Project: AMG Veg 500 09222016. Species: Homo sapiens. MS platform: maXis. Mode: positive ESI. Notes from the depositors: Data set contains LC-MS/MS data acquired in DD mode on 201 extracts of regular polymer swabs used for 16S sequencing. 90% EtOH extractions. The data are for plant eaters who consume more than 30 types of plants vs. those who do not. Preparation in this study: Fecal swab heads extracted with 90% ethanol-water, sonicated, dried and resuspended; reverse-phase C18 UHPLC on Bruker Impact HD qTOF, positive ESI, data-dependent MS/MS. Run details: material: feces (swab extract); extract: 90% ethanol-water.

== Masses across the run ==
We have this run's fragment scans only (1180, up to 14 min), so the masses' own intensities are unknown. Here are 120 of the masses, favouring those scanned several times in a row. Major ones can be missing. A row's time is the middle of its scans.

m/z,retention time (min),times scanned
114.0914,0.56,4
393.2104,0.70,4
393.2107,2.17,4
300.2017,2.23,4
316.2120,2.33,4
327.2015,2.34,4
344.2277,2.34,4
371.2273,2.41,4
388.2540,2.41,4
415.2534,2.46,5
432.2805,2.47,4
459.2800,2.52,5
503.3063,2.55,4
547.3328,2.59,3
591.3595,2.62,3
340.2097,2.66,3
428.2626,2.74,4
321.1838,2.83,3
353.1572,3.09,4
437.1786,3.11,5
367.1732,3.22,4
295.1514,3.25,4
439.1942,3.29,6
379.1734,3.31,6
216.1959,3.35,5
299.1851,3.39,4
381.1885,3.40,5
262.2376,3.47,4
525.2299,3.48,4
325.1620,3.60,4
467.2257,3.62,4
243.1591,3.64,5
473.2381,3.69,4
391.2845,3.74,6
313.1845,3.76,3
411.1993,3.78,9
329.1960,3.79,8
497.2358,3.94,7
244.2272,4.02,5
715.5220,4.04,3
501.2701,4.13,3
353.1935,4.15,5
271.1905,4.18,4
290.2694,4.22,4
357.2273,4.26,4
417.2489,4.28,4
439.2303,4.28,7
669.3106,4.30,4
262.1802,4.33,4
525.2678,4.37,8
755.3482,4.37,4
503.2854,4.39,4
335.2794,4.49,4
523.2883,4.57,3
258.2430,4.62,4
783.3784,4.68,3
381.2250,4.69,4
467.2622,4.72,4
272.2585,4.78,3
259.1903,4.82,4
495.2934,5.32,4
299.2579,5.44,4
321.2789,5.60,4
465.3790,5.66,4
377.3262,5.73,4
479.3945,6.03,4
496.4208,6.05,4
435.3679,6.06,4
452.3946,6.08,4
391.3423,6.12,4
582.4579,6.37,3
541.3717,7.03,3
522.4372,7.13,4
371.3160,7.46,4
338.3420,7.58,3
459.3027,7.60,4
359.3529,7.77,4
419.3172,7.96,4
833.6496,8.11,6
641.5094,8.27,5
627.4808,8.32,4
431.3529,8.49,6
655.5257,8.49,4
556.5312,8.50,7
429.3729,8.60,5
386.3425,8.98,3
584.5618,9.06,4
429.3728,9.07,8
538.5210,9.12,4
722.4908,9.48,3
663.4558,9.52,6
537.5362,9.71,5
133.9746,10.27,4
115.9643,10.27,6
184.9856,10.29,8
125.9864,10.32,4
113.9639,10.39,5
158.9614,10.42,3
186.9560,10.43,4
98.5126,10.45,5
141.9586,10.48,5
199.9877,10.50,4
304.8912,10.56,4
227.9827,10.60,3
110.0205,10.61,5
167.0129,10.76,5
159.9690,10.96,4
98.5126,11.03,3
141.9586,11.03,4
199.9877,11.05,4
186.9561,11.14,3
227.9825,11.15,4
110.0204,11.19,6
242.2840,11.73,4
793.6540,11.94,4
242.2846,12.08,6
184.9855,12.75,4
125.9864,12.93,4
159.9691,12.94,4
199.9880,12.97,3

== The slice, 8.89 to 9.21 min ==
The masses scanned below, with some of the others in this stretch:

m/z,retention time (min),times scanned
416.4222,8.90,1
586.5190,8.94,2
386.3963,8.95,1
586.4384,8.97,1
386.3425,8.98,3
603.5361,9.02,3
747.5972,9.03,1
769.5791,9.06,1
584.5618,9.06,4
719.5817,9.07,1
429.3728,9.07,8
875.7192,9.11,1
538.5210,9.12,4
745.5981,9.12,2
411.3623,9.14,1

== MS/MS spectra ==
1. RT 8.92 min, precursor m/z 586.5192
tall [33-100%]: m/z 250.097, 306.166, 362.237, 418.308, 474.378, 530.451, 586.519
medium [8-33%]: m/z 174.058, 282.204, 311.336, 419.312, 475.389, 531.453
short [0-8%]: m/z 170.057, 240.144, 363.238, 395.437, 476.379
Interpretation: Tentative composition C36H69NNaO3+. Another ion of the same compound would help confirm this. Much of the strong signal is not assigned to this ion.

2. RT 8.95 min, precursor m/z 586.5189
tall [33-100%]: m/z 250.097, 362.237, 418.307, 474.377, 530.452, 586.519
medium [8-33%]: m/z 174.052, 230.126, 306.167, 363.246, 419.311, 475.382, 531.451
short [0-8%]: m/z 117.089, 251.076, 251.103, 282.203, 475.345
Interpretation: Tentative composition C36H69NNaO3+. Another ion of the same compound would help confirm this. Much of the strong signal is not assigned to this ion.

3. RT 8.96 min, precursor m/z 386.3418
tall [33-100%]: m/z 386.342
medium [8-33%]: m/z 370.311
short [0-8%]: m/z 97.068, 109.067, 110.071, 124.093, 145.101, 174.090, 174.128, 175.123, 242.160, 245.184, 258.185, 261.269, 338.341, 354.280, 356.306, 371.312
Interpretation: Fragments with one fitting formula: 174.128 C12H16N+, 145.101 C11H13+, 110.071 C5H8N3+. Tentative formulas, best first: C26H44NO+ 0.28. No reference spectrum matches.

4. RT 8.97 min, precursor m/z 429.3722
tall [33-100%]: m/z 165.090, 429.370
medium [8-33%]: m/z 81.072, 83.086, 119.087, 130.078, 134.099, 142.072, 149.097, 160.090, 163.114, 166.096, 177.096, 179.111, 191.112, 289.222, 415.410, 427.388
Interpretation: Ion formula C29H49O2+; adduct and structure open.

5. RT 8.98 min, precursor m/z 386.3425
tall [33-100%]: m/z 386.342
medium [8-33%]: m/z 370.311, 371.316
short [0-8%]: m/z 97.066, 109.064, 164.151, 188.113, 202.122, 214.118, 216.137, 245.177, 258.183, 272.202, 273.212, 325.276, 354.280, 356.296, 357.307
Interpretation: Fragments with one fitting formula: 97.066 C6H9O+. No formula scored well. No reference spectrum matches.

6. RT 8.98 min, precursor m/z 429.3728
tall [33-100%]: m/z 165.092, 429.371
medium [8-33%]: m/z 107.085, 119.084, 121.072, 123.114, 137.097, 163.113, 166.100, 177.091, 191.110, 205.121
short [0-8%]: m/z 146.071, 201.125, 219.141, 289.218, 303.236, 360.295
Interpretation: Ion formula C29H49O2+; adduct and structure open.

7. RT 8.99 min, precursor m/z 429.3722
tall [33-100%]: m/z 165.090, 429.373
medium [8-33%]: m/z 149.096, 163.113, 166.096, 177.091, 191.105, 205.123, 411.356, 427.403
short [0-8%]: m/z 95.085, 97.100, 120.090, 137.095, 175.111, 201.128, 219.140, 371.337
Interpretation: Ion formula C29H49O2+; adduct and structure open.

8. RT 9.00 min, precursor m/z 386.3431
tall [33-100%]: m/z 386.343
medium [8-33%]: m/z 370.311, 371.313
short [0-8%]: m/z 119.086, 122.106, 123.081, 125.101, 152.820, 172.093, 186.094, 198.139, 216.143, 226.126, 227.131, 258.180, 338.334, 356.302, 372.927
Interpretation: Fragments with one fitting formula: 123.081 C8H11O+, 119.086 C9H11+. No formula scored well. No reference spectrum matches.

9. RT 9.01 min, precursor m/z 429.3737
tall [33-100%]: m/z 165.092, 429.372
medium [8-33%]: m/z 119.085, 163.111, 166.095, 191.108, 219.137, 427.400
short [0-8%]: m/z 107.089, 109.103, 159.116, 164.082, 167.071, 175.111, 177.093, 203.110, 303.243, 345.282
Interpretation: Ion formula C29H49O2+; adduct and structure open.

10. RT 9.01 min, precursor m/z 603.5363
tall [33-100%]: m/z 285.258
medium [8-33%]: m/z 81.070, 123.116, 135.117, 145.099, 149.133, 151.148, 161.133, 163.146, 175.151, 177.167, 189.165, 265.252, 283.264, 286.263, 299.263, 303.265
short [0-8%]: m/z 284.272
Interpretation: Tentative composition C39H71O4+. A better scan would help confirm this.

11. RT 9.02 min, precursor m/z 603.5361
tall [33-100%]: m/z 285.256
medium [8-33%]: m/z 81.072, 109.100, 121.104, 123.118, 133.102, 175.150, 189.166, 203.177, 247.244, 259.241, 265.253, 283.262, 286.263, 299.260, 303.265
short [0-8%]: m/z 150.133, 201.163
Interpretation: Tentative composition C39H71O4+. A better scan would help confirm this.

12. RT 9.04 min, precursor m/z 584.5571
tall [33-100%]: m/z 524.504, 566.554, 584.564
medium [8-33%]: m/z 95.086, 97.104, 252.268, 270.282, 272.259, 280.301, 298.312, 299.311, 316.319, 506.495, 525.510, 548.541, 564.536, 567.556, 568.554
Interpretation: Lipid Cer 36:0;O3 (C36H73NO4, [M+H]+); chains and positions are not fixed.

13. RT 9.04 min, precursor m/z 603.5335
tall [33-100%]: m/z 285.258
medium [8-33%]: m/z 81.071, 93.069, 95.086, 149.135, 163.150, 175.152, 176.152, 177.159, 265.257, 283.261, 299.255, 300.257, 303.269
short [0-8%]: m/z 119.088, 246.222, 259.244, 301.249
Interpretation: Tentative composition C39H71O4+.

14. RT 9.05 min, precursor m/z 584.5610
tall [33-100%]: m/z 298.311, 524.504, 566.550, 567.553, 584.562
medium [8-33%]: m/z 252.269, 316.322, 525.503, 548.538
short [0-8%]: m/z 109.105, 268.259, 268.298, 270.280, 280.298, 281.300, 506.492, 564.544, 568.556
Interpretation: Likely formula C36H73NO4 ([M+H]+, ion C36H74NO4+). Likely class: Sphingolipids.

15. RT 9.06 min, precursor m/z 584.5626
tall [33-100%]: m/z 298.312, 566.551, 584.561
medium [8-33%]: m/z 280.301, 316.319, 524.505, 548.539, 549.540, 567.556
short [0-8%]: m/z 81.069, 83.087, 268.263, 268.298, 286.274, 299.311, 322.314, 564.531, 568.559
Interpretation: Likely formula C36H73NO4 ([M+H]+, ion C36H74NO4+). Likely class: Sphingolipids.

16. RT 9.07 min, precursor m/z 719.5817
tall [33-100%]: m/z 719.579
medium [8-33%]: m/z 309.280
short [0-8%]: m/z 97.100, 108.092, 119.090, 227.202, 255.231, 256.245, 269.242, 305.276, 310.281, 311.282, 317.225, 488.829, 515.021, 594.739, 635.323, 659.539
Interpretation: Tentative composition C44H79O7+.

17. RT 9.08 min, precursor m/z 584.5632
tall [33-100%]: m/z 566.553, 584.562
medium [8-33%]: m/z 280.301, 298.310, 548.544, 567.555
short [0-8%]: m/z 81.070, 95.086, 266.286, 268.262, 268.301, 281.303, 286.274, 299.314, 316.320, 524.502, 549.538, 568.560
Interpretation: Likely formula C36H73NO4 ([M+H]+, ion C36H74NO4+). Likely class: Sphingolipids.

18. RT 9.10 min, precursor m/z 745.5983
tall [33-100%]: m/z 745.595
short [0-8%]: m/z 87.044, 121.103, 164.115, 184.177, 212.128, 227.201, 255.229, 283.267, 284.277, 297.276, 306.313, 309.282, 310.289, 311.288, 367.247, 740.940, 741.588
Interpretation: Fragments with one fitting formula: 87.044 C4H7O2+. No formula scored well. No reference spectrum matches.

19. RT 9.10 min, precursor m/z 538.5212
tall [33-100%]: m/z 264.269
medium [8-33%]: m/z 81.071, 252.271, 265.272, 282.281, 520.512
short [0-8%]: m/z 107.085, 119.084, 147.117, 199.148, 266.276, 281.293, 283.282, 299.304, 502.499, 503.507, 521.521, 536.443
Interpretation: ceramide; Cer 18:1;O2/16:0; C34H67NO3; [M+H]+.

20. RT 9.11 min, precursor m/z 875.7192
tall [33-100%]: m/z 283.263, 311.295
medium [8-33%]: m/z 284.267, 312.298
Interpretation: [M+H]+ of C50H98O11; a weak lead is CCCCCCCCCCCCCCCCCC(=O)OCCOCCOCCOCCOCCOCCOCCOCCOC(=O)CCCCCCCCCCCCCCC or something close to it.
Possible structures for C50H98O11 [M+H]+ (probability):
  CCCCCCCCCCCCCCCCCC(=O)OCCOCCOCCOCCOCCOCCOCCOCCOC(=O)CCCCCCCCCCCCCCC, p=40%
  not listed, p=60%

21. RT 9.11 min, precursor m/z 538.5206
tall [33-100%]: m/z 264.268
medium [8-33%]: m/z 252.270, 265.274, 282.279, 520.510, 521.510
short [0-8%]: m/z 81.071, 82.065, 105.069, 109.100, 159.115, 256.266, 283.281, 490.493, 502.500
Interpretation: ceramide; Cer 18:1;O2/16:0; C34H67NO3; [M+H]+.

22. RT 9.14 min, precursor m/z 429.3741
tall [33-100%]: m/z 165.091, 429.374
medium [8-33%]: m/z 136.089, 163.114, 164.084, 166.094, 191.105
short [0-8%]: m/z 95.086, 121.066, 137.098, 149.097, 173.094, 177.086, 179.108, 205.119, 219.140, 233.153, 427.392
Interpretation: Tentative composition C29H49O2+.

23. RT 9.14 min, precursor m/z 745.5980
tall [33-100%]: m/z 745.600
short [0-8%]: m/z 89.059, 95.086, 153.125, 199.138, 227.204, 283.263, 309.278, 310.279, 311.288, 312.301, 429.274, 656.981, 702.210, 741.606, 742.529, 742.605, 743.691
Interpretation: Fragments with one fitting formula: 95.086 C7H11+, 89.059 C4H9O2+. Commonly read as 89.059 (polyethylene glycol unit), though other structures fit. No formula scored well. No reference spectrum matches.

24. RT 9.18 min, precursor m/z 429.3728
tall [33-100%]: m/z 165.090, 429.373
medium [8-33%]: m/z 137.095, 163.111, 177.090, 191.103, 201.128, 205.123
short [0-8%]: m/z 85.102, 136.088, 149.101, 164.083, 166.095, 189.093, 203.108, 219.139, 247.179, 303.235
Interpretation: Ion formula C29H49O2+; adduct and structure open.

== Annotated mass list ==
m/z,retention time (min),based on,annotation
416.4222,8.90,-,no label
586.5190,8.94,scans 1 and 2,tentatively C36H69NNaO3+ (the spectrum may be mixed)
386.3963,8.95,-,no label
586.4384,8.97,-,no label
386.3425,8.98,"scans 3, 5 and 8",no label
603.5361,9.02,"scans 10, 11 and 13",tentatively C39H71O4+
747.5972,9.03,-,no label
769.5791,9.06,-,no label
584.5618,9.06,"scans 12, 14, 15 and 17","Cer 36:0;O3, C36H73NO4 [M+H]+"
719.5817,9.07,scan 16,tentatively C44H79O7+
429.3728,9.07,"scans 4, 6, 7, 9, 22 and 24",probably C29H49O2+
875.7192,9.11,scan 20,"tentatively CCCCCCCCCCCCCCCCCC(=O)OCCOCCOCCOCCOCCOCCOCCOCCOC(=O)CCCCCCCCCCCCCCC or an isomer, C50H98O11 [M+H]+, usually a lab contaminant"
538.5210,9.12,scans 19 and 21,"Cer 18:1;O2/16:0, C34H67NO3 [M+H]+"
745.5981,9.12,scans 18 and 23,no label
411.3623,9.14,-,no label